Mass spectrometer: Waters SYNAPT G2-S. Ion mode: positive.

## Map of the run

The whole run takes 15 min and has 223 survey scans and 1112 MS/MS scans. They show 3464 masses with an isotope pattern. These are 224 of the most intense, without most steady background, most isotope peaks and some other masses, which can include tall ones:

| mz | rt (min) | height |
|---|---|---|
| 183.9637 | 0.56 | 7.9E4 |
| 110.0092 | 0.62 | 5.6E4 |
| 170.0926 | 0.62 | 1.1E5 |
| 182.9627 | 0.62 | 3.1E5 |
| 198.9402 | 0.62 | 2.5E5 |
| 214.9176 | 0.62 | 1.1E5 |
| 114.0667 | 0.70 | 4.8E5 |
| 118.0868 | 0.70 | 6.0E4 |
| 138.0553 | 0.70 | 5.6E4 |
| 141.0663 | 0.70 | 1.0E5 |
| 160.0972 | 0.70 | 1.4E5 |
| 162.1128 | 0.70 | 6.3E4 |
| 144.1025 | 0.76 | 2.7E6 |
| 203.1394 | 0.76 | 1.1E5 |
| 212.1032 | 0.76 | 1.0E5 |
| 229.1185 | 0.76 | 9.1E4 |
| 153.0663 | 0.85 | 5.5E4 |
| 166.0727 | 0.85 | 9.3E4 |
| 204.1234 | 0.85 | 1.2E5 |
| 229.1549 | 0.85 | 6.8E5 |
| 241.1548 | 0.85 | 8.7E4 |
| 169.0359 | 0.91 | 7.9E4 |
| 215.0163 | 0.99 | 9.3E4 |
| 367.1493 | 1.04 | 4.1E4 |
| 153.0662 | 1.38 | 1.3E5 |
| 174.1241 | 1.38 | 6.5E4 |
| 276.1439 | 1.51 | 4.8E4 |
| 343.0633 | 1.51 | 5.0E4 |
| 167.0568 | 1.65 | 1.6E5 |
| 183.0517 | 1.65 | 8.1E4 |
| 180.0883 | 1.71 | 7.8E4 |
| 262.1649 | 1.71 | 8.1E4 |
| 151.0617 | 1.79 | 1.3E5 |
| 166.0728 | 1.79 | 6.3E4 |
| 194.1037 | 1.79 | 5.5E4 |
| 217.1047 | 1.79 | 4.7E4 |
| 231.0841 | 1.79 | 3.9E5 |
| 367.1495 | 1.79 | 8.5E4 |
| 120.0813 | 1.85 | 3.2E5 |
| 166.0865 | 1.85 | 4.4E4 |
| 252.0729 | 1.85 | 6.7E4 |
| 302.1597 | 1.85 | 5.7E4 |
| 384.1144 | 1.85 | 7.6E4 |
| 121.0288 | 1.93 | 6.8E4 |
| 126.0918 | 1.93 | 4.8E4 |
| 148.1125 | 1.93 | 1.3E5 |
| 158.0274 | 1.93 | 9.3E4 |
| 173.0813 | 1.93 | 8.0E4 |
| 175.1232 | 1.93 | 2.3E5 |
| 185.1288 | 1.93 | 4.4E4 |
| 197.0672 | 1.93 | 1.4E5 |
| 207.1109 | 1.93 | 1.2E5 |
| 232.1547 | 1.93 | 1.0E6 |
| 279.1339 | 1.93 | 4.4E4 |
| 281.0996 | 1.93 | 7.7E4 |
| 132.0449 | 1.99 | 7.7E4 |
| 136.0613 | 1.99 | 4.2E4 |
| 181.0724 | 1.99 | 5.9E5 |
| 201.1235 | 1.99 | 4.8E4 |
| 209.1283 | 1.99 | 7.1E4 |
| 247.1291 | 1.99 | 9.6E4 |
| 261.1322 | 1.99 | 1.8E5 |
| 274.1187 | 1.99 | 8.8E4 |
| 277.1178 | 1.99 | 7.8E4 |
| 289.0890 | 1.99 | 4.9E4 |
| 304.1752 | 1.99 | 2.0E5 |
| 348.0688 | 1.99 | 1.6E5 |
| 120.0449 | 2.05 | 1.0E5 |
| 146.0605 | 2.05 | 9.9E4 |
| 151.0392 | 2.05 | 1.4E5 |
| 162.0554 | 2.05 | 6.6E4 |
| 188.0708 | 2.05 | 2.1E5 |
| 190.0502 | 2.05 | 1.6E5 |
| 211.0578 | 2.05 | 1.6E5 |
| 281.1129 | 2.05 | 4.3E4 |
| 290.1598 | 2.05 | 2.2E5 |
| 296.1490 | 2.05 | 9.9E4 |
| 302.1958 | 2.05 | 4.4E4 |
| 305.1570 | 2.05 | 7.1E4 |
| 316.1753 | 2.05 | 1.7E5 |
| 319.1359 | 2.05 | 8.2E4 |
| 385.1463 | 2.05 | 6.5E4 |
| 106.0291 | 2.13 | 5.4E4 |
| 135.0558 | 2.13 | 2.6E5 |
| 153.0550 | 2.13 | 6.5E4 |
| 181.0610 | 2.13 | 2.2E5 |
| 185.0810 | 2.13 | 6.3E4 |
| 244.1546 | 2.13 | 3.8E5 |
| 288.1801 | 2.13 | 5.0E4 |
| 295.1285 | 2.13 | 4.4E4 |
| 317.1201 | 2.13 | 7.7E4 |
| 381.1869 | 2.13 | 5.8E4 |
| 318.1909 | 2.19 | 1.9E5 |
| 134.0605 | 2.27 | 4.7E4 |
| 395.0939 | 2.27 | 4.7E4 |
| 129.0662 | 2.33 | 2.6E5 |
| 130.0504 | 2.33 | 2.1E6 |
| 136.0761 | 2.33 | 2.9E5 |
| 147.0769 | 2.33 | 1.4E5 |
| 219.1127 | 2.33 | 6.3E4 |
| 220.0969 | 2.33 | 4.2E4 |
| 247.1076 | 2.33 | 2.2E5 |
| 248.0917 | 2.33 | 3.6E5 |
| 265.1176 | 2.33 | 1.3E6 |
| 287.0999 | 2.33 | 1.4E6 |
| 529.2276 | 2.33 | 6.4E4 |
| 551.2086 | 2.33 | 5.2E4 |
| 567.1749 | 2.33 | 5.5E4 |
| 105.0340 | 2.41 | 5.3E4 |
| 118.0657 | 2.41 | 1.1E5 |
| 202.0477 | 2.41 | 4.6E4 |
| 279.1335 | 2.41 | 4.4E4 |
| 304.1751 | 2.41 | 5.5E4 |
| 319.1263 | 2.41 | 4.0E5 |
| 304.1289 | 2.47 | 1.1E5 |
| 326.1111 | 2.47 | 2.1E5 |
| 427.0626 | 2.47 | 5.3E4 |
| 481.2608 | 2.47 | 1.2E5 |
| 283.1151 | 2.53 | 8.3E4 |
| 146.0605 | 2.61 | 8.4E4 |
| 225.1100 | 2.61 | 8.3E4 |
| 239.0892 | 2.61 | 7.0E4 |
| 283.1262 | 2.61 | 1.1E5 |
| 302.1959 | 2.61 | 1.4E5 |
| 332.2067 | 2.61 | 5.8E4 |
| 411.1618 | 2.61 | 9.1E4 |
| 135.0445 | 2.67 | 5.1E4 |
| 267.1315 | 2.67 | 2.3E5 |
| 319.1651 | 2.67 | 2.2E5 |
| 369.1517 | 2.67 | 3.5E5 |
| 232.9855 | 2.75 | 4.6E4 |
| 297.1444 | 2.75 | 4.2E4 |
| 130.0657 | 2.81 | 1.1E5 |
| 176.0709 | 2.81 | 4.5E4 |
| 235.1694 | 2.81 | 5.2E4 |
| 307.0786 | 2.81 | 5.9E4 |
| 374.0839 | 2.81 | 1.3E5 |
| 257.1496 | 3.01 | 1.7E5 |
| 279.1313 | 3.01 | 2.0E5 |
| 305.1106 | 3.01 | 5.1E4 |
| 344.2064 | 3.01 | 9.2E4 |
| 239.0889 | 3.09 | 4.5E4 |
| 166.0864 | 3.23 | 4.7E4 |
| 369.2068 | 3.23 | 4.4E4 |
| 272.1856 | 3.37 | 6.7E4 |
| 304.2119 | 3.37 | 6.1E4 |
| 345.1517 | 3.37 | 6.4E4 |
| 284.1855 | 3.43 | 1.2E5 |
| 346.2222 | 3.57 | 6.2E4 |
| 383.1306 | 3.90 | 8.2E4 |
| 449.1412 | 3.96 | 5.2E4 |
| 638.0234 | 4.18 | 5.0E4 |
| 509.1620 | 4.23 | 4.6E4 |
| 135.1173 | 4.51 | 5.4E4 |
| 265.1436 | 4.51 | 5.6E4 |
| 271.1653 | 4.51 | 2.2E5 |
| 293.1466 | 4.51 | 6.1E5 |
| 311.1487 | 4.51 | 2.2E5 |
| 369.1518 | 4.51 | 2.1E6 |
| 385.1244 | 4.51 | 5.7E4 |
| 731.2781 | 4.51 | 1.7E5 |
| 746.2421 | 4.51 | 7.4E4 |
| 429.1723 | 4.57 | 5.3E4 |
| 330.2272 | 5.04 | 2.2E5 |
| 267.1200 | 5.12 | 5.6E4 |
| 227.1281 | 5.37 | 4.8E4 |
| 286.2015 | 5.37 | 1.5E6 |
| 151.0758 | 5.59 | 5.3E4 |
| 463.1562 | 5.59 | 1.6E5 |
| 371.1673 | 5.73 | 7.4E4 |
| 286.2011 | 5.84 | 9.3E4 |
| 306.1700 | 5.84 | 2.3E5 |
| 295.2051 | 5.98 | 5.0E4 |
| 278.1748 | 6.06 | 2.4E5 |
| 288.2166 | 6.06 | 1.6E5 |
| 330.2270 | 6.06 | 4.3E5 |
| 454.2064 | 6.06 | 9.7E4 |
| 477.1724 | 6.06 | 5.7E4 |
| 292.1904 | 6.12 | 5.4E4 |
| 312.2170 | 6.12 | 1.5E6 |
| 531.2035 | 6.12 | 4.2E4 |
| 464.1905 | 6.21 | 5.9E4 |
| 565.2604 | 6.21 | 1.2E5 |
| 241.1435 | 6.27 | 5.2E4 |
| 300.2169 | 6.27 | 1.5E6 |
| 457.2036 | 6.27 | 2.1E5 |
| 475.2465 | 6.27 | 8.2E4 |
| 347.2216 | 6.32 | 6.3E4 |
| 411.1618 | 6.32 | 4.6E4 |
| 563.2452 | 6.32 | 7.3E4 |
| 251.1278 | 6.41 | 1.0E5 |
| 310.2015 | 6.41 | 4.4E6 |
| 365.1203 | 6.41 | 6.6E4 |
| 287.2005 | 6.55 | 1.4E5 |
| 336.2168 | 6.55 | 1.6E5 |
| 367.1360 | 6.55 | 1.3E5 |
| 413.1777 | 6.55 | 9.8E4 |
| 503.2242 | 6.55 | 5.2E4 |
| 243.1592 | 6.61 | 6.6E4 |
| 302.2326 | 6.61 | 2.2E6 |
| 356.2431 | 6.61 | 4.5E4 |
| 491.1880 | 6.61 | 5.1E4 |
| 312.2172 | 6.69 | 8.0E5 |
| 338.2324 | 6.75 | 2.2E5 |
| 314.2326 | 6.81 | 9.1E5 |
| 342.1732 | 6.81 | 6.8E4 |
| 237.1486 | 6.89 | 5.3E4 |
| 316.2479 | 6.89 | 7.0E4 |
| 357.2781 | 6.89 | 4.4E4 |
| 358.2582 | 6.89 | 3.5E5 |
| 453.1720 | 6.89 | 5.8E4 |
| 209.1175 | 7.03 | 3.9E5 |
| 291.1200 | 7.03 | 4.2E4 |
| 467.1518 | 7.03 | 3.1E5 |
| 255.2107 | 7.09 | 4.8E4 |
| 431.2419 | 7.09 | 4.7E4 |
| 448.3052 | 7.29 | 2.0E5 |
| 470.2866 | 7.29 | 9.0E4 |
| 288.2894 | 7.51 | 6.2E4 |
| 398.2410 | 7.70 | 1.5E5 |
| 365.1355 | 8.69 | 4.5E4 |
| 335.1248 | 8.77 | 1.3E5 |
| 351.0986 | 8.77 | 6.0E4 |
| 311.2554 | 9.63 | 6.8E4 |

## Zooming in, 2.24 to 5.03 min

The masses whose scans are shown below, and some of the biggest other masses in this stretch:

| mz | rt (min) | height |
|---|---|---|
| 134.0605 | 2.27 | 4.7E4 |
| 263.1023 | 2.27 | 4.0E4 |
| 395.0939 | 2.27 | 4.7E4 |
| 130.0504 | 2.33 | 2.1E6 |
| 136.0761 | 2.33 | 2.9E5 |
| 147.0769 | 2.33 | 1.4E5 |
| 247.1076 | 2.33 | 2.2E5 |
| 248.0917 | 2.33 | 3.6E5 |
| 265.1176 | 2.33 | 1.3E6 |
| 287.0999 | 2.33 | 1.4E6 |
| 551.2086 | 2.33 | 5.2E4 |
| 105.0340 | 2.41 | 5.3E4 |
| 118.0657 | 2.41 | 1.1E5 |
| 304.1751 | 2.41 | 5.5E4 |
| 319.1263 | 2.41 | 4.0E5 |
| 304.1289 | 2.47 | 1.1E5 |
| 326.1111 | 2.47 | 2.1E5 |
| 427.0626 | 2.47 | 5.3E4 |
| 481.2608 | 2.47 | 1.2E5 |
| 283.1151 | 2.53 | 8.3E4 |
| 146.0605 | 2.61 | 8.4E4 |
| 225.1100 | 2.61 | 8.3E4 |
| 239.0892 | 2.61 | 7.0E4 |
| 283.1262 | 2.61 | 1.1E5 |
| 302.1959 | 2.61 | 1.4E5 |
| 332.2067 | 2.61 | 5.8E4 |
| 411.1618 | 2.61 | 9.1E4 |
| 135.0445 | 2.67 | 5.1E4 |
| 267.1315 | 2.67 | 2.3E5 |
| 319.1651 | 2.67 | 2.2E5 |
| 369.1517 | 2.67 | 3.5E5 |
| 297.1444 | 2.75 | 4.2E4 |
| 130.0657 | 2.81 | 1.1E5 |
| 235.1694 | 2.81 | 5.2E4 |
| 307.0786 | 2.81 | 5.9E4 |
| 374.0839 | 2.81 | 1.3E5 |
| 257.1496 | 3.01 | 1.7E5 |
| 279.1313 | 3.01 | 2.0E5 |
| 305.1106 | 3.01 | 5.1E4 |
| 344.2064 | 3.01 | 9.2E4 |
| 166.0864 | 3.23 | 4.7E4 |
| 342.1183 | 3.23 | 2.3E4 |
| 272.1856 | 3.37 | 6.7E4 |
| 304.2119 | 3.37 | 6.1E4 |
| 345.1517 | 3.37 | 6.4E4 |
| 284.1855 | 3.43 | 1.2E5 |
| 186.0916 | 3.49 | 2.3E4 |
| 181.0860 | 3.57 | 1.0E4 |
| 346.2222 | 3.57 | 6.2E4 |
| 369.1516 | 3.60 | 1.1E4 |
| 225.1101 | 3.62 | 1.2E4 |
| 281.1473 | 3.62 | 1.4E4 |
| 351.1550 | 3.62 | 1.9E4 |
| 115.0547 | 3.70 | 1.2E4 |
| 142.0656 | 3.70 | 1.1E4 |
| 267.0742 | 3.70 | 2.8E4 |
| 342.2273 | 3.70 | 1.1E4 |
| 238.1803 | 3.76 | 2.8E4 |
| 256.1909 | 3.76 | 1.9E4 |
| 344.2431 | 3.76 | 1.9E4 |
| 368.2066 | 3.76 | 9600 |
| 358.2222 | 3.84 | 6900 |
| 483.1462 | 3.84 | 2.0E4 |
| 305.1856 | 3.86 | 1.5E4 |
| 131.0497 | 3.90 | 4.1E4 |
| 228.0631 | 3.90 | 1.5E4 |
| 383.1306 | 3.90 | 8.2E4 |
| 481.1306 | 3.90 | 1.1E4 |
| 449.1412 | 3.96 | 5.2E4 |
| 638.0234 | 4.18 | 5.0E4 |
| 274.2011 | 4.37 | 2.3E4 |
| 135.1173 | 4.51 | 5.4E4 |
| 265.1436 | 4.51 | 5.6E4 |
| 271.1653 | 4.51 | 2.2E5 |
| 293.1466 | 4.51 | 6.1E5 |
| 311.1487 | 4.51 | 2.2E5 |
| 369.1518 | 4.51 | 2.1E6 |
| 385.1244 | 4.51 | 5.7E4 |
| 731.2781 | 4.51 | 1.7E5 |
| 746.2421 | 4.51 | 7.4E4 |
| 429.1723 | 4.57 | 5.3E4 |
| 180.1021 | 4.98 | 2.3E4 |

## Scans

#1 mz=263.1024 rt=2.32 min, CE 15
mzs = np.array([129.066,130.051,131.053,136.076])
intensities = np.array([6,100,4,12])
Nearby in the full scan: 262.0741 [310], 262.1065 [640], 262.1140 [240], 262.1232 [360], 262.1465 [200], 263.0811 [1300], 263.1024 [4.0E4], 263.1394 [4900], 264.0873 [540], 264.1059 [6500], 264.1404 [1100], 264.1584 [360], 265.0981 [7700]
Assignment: Composition C13H15N2O4+; not identified further. Estimated probability 0.96. Likely class: Carboxylic acids and derivatives.
Annotated peaks:
- 129.066 C5H9N2O2+
- 130.051 C5H8NO3+
- 136.076 C8H10NO+

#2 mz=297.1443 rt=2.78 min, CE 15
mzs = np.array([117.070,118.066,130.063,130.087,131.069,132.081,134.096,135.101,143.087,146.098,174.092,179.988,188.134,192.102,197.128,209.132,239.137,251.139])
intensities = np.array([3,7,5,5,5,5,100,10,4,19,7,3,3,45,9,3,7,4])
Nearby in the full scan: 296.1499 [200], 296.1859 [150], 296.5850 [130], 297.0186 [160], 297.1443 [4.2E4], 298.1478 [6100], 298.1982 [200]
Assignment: Best ion formula, uncertain: C14H21N2O5+. Estimated probability 0.80.
Annotated peaks:
- 118.066 C8H8N+
- 130.087 C6H12NO2+
- 132.081 C9H10N+
- 134.096 C9H12N+
- 143.087 C11H11+
- 174.092 C11H12NO+
- 192.102 C11H14NO2+
- 197.128 C10H17N2O2+
- 239.137 C12H19N2O3+ (loss of C2H2O2)
- 251.139 C13H19N2O3+ (loss of CH2O2)

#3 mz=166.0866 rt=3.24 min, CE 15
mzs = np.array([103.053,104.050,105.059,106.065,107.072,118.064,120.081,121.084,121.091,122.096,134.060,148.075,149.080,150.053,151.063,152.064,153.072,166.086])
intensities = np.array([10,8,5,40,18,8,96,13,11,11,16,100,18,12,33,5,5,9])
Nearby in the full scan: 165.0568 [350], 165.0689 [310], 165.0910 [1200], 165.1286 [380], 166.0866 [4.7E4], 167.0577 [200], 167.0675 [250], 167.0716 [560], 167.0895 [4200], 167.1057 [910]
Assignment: Composition C9H12NO2+; not identified further. Estimated probability 1.00.
Annotated peaks:
- 103.053 C8H7+ (loss of CH5NO2)
- 104.050 C7H6N+ (loss of C2H6O2)
- 106.065 C7H8N+ (loss of C2H4O2)
- 118.064 C8H8N+ (loss of CH4O2)
- 120.081 C8H10N+ (loss of CH2O2)
- 122.096 C8H12N+ (loss of CO2)
- 134.060 C8H8NO+ (loss of CH4O)
- 148.075 C9H10NO+ (loss of H2O)
- 166.086 precursor

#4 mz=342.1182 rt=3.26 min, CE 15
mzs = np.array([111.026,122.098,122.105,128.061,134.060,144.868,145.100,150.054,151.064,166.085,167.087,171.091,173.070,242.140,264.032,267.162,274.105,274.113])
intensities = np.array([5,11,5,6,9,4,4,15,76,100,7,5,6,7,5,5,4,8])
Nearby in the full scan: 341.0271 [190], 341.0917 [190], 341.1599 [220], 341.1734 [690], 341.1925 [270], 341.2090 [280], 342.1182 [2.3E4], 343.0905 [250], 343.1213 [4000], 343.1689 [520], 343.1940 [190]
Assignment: Best ion formula, uncertain: C15H20NO8+. Estimated probability 0.54.
Annotated peaks:
- 134.060 C8H8NO+
- 145.100 C11H13+
- 150.054 C8H8NO2+
- 166.085 C9H12NO2+
- 242.140 C12H20NO4+ (loss of C3O4)

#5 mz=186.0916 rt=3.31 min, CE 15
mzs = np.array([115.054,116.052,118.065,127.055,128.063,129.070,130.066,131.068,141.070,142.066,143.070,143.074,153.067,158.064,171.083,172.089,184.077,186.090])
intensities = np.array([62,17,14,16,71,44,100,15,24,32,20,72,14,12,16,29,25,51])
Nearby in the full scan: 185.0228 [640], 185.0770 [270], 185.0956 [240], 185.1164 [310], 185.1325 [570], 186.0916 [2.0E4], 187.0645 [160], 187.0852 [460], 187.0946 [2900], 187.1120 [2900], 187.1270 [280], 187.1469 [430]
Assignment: Best ion formula, uncertain: C12H12NO+. Estimated probability 0.67.
Annotated peaks:
- 115.054 C9H7+ (loss of C3H5NO)
- 118.065 C8H8N+ (loss of C4H4O)
- 127.055 C10H7+ (loss of C2H5NO)
- 129.070 C10H9+ (loss of C2H3NO)
- 130.066 C9H8N+ (loss of C3H4O)
- 141.070 C11H9+ (loss of CH3NO)
- 142.066 C10H8N+ (loss of C2H4O)
- 186.090 precursor

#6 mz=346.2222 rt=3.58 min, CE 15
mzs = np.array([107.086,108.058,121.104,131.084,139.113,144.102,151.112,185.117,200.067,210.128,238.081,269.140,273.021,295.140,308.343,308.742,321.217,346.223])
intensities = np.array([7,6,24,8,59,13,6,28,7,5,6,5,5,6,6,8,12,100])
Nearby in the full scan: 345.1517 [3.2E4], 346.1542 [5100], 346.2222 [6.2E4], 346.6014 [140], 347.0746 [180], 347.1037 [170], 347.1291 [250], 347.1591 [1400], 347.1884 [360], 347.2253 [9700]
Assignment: Best ion formula, uncertain: C17H32NO6+. The call may need more than this one scan. Estimated probability 0.77.
Annotated peaks:
- 107.086 C8H11+
- 139.113 C9H15O+
- 151.112 C10H15O+
- 185.117 C10H17O3+
- 269.140 C14H21O5+
- 346.223 precursor

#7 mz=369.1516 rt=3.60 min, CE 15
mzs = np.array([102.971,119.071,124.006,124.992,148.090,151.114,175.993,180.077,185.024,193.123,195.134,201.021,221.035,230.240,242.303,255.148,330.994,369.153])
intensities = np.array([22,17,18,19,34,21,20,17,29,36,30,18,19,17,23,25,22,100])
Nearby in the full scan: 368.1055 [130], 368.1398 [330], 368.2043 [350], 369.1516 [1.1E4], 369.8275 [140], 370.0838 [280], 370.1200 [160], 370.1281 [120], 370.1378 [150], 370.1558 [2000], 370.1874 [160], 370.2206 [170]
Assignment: Composition C16H26NaO8+; not identified further. This scan alone may not settle the call. Some main peaks are unassigned, so the spectrum may be mixed.

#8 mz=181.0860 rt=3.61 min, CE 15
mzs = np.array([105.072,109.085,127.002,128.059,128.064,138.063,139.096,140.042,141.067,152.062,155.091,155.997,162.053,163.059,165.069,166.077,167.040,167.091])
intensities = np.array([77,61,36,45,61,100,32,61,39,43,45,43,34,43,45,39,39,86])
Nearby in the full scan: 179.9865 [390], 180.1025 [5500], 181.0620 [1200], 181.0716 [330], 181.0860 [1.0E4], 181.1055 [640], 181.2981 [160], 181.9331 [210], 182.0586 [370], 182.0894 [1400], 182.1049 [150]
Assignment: Best ion formula, uncertain: C10H13O3+. This scan alone may not settle the call. Some main peaks are unassigned, so the spectrum may be mixed.

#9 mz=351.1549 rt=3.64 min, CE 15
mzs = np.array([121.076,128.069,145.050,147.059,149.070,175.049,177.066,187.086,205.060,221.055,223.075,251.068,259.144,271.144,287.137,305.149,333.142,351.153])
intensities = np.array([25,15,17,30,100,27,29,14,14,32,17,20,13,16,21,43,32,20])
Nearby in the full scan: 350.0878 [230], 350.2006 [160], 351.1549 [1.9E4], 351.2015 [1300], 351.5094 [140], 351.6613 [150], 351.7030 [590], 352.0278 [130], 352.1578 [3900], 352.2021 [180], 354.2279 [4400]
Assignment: Best ion formula, uncertain: C17H23N2O6+. Estimated probability 0.81.
Annotated peaks:
- 121.076 C7H9N2+
- 128.069 C6H10NO2+
- 145.050 C6H9O4+
- 149.070 C8H9N2O+
- 175.049 C9H7N2O2+
- 177.066 C9H9N2O2+
- 187.086 C11H11N2O+
- 205.060 C10H9N2O3+
- 221.055 C10H9N2O4+
- 223.075 C15H11O2+
- 251.068 C11H11N2O5+
- 259.144 C15H19N2O2+ (loss of C2H4O4)
- 271.144 C16H19N2O2+ (loss of CH4O4)
- 305.149 C16H21N2O4+ (loss of CH2O2)
- 333.142 C17H21N2O5+ (loss of H2O)
- 351.153 precursor

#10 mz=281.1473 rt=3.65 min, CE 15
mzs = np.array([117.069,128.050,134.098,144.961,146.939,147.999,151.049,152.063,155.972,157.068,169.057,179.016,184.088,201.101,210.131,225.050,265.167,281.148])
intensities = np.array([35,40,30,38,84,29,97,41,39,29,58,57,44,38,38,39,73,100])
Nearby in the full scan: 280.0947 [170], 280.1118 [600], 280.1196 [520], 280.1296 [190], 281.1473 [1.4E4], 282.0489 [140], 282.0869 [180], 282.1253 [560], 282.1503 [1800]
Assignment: Best ion formula, uncertain: C12H22N2NaO4+. Another ion of the same compound would help confirm this. Some main peaks are unassigned, so the spectrum may be mixed.

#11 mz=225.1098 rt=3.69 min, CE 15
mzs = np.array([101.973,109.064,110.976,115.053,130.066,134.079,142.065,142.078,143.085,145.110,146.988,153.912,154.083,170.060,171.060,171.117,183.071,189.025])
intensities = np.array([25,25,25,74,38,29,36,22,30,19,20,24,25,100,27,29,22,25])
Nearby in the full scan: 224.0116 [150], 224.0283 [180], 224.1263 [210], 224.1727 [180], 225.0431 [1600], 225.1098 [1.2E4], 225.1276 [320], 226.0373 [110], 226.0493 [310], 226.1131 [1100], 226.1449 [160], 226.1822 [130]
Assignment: Best ion formula, uncertain: C12H17O4+. Possibly formed in the source. Some main peaks are unassigned, so the spectrum may be mixed.

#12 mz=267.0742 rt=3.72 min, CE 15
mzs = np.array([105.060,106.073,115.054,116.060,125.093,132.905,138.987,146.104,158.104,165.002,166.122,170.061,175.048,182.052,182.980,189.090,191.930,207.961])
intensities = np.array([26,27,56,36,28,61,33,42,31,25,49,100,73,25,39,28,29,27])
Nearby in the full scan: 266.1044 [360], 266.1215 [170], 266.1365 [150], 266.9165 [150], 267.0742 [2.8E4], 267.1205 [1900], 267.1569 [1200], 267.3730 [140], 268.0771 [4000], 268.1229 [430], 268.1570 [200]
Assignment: Best ion formula, uncertain: C13H12N2NaO3+. This scan alone may not settle the call. Some main peaks are unassigned, so the spectrum may be mixed.

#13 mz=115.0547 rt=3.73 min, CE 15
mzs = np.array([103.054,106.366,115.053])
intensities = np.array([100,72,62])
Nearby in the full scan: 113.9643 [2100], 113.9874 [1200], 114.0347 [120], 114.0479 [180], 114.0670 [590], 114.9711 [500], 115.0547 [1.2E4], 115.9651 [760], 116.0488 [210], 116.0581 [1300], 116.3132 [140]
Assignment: Elutes with scan 11, which has this ion among its fragments, so it may be a piece broken off in the ion source. Going by this scan only: Composition C9H7+; not identified further. Possibly formed in the source. Estimated probability 0.97.

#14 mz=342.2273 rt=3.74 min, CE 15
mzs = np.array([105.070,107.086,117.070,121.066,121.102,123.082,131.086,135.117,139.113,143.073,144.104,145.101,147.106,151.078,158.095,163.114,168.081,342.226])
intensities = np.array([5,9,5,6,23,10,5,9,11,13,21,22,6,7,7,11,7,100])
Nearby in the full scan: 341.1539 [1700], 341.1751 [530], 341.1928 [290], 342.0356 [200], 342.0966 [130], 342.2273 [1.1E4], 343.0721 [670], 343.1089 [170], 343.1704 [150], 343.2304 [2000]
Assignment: Best ion formula, uncertain: C18H32NO5+. This scan alone may not settle the call. Estimated probability 0.80.
Annotated peaks:
- 105.070 C8H9+
- 107.086 C8H11+
- 117.070 C9H9+
- 121.066 C8H9O+
- 121.102 C9H13+
- 131.086 C10H11+
- 135.117 C10H15+
- 139.113 C9H15O+
- 145.101 C11H13+
- 168.081 C12H10N+
- 342.226 precursor

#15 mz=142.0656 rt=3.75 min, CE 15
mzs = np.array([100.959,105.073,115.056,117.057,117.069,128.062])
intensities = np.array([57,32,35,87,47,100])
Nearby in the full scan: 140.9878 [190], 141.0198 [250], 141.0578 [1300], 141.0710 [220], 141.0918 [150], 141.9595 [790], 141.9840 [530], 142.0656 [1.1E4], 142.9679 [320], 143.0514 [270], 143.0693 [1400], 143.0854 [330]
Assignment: Composition C10H8N+; not identified further. This scan alone may not settle the call.

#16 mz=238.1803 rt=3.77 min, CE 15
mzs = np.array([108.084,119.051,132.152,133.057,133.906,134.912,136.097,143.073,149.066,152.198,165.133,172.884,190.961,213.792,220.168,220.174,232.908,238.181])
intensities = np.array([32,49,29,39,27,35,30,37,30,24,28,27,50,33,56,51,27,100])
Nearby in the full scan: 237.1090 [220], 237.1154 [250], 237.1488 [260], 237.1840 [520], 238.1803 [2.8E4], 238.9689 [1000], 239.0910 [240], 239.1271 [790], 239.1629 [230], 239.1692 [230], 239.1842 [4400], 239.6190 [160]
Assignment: Best ion formula, uncertain: C14H24NO2+. Some main peaks are unassigned, so the spectrum may be mixed.

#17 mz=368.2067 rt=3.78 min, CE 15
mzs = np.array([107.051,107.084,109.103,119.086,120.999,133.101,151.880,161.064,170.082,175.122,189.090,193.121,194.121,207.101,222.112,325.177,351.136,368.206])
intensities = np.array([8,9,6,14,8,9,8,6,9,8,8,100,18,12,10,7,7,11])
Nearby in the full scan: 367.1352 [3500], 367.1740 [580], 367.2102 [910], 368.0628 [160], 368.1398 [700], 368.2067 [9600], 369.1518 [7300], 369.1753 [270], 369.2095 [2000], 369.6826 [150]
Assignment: Small ions: 133.101 C10H13+, 119.086 C9H11+.

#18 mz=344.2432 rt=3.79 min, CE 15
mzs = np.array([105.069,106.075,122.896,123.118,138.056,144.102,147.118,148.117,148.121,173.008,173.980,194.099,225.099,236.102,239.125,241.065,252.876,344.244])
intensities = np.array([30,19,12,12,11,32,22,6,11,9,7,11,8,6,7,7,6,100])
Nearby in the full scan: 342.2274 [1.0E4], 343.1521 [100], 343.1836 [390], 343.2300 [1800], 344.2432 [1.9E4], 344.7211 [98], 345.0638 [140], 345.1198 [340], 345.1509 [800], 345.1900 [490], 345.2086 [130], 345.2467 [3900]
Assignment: Small ions: 147.118 C11H15+, 123.118 C9H15+.

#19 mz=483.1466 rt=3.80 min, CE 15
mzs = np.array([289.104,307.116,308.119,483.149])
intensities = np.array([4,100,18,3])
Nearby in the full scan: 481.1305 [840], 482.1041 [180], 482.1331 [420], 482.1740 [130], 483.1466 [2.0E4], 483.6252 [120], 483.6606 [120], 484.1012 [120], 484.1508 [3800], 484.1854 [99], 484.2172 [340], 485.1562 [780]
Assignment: Best ion formula, uncertain: C20H28NaO12+. Estimated probability 0.76.
Annotated peaks:
- 289.104 C14H18NaO5+
- 307.116 C14H20NaO6+
- 483.149 precursor

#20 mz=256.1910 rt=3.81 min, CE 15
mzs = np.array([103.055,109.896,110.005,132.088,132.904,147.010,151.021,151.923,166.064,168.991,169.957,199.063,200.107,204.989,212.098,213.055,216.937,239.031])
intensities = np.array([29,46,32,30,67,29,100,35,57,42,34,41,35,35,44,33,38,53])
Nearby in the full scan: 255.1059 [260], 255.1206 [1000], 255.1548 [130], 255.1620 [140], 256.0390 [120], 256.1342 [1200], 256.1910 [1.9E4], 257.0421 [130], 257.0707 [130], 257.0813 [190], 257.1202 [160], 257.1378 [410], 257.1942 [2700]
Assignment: Best ion formula, uncertain: C14H26NO3+. Another ion of the same compound would help confirm this. Some main peaks are unassigned, so the spectrum may be mixed.

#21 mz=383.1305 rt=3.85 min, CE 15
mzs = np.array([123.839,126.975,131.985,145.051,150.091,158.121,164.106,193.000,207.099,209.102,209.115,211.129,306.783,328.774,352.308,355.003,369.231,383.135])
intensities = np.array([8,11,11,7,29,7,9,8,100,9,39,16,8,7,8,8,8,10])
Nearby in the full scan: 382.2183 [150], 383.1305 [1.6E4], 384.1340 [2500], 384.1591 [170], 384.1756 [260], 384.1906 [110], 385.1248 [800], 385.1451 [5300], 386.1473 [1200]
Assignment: Likely formula C16H24O9 ([M+Na]+, ion C16H24NaO9+). This scan alone may not settle the call. Estimated probability 0.71.
Annotated peaks:
- 145.051 C6H9O4+
- 207.099 C10H16NaO3+
- 209.115 C10H18NaO3+
- 383.135 precursor

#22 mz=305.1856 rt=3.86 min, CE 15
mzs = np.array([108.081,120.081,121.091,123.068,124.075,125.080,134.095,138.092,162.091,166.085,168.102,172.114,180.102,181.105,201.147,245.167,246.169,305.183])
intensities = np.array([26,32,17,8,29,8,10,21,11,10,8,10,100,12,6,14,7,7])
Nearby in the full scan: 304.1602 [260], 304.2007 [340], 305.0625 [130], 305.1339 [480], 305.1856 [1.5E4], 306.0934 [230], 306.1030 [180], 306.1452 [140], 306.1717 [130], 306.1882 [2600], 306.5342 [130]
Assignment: Best ion formula, uncertain: C17H25N2O3+. Estimated probability 0.66.
Annotated peaks:
- 108.081 C7H10N+
- 120.081 C8H10N+
- 124.075 C7H10NO+
- 138.092 C8H12NO+
- 162.091 C10H12NO+
- 166.085 C9H12NO2+
- 168.102 C9H14NO2+
- 180.102 C10H14NO2+
- 201.147 C11H21O3+
- 245.167 C15H21N2O+ (loss of C2H4O2)
- 305.183 precursor

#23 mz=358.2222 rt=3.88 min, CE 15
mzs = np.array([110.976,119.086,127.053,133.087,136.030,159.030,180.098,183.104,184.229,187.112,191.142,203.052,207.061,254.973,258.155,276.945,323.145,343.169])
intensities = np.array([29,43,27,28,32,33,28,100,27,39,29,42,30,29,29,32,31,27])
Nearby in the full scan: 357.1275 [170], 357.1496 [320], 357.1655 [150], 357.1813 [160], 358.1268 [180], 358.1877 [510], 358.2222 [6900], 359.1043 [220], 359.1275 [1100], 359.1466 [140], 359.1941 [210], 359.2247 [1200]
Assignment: Small ions: 119.086 C9H11+.

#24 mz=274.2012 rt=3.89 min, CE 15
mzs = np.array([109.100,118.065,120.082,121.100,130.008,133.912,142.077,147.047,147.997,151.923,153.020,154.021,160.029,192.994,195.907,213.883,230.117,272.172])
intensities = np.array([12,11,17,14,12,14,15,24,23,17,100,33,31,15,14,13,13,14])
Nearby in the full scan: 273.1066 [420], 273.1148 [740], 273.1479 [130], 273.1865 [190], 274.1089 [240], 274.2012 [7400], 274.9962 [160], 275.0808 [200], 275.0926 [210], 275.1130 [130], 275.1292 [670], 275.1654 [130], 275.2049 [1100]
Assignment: No confident match or formula.

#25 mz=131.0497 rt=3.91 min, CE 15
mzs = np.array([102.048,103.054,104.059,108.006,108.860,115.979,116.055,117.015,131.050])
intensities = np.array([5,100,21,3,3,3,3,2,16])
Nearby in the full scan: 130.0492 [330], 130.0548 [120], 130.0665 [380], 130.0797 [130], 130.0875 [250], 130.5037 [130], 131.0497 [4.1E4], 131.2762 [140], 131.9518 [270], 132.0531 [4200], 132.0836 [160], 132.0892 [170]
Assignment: Composition C9H7O+; not identified further. This scan alone may not settle the call. Estimated probability 0.95.
Annotated peaks:
- 103.054 C8H7+ (loss of CO)
- 131.050 precursor

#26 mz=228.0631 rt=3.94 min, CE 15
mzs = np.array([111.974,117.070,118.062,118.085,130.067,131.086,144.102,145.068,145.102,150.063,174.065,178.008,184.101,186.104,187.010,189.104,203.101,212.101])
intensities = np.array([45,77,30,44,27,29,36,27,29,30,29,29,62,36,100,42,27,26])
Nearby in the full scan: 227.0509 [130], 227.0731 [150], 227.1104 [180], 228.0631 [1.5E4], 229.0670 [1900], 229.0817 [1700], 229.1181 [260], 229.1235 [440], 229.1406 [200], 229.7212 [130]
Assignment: Best ion formula, uncertain: C8H11N4O2S+. The selected precursor is its M+1 isotope peak.

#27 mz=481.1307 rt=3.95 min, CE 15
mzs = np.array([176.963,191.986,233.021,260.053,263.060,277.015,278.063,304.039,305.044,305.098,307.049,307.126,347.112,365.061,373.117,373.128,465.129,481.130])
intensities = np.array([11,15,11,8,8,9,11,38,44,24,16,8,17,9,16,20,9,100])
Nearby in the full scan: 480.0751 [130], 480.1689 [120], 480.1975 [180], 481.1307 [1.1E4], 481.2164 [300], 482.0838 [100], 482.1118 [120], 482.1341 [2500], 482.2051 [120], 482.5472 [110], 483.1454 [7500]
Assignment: Mass differences fit C6H8O6 to 305.098.

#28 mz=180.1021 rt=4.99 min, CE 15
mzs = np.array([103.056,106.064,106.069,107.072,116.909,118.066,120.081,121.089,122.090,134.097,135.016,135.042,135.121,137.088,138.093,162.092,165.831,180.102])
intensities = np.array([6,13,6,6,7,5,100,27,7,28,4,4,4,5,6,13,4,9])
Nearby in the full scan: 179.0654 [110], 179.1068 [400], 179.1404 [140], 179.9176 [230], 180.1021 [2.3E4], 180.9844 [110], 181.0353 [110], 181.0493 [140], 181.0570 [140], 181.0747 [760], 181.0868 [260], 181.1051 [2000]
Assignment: Composition C10H14NO2+; not identified further. Estimated probability 1.00. Likely class: Pyridines and derivatives.
Annotated peaks:
- 103.056 C8H7+ (loss of C2H7NO2)
- 106.064 C7H8N+ (loss of C3H6O2)
- 118.066 C8H8N+ (loss of C2H6O2)
- 120.081 C8H10N+ (loss of C2H4O2)
- 134.097 C9H12N+ (loss of CH2O2)
- 138.093 C8H12NO+ (loss of C2H2O)
- 162.092 C10H12NO+ (loss of H2O)
- 180.102 precursor

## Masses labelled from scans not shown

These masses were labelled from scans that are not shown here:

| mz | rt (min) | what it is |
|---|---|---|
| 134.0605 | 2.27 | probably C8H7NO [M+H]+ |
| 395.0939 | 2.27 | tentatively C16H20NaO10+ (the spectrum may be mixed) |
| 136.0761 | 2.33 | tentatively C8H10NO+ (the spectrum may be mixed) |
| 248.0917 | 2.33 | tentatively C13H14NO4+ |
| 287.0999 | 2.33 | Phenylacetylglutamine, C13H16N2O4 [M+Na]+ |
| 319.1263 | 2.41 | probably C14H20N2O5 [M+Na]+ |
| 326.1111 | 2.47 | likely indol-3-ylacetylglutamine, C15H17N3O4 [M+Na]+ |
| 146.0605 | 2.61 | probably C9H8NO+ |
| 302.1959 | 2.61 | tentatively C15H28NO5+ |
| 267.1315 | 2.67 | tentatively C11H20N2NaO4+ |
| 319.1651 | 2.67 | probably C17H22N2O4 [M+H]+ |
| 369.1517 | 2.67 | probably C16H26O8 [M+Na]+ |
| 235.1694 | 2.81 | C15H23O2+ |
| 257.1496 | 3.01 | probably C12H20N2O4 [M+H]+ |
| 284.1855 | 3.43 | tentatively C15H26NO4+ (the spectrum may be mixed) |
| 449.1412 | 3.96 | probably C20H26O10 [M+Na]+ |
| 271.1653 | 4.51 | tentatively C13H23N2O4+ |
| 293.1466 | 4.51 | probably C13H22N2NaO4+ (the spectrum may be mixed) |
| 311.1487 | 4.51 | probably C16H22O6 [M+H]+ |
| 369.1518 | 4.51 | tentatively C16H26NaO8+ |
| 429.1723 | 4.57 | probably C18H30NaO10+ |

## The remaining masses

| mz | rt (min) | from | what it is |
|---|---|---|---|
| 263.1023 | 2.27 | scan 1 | C13H15N2O4+ |
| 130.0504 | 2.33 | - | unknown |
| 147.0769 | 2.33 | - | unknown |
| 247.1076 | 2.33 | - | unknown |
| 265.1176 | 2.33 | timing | probably [M+H]+ of the molecule that gives 287.0999 (Phenylacetylglutamine) |
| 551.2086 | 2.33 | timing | probably [2M+Na]+ of the molecule that gives 287.0999 (Phenylacetylglutamine) |
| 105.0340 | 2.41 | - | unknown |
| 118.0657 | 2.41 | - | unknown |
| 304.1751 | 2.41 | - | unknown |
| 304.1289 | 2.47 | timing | probably [M+H]+ of the molecule that gives 326.1111 (likely indol-3-ylacetylglutamine) |
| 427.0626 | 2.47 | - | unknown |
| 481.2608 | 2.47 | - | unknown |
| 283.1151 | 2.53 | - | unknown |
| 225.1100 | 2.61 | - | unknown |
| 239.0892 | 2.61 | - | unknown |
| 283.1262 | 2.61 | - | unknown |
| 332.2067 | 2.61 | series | probably an ethoxylated polymer, one of a series 44.026 Da apart in neutral mass |
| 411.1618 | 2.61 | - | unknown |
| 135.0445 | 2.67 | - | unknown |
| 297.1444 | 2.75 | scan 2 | tentatively C14H21N2O5+ |
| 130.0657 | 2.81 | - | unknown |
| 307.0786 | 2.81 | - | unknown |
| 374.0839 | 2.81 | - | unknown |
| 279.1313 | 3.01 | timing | probably [M+Na]+ of the molecule that gives 257.1496 (C12H20N2O4) |
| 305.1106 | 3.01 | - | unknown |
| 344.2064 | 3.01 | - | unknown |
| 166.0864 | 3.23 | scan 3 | C9H12NO2+ |
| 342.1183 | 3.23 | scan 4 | tentatively C15H20NO8+ |
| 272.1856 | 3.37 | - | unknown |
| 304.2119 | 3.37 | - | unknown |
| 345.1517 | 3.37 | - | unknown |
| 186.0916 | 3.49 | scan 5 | tentatively C12H12NO+ |
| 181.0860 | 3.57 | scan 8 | tentatively C10H13O3+ (the spectrum may be mixed) |
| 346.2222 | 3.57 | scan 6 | tentatively C17H32NO6+ |
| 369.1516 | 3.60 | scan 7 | probably C16H26NaO8+ (the spectrum may be mixed) |
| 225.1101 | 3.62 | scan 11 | tentatively C12H17O4+ (the spectrum may be mixed) |
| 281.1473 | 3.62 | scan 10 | tentatively C12H22N2NaO4+ (the spectrum may be mixed) |
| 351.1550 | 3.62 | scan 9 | tentatively C17H23N2O6+ |
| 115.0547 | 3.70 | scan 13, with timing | C9H7+, probably an in-source fragment of the molecule that gives 267.0742 (tentatively C13H12N2NaO3+) |
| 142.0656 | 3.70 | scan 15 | probably C10H8N+ |
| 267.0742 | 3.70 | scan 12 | tentatively C13H12N2NaO3+ (the spectrum may be mixed) |
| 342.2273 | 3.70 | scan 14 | tentatively C18H32NO5+ |
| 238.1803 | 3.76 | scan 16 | tentatively C14H24NO2+ (the spectrum may be mixed) |
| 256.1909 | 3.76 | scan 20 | tentatively C14H26NO3+ (the spectrum may be mixed) |
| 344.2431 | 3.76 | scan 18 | unknown |
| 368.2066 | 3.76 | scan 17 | unknown |
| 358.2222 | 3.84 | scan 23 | unknown |
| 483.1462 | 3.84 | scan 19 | tentatively C20H28NaO12+ |
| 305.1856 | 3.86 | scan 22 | tentatively C17H25N2O3+ |
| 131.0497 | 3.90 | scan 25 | probably C9H7O+ |
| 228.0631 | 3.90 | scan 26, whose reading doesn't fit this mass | unknown |
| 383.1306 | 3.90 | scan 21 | probably C16H24O9 [M+Na]+ |
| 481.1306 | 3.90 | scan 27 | unknown |
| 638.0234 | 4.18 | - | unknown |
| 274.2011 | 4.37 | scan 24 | unknown |
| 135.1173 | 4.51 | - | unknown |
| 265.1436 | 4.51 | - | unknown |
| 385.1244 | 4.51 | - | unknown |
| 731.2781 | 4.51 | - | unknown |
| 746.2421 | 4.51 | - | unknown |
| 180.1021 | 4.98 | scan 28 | C10H14NO2+ |

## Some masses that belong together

- At 2.33 min, 3 masses probably come from one molecule, Phenylacetylglutamine (C13H16N2O4): 287.0999 [M+Na]+, 265.1176 [M+H]+ and 551.2086 [2M+Na]+.
- At 2.47 min, 2 masses probably come from one molecule, likely indol-3-ylacetylglutamine (C15H17N3O4): 326.1111 [M+Na]+ and 304.1289 [M+H]+.
- At 3.01 min, 2 masses probably come from one molecule, C12H20N2O4: 257.1496 [M+H]+ and 279.1313 [M+Na]+.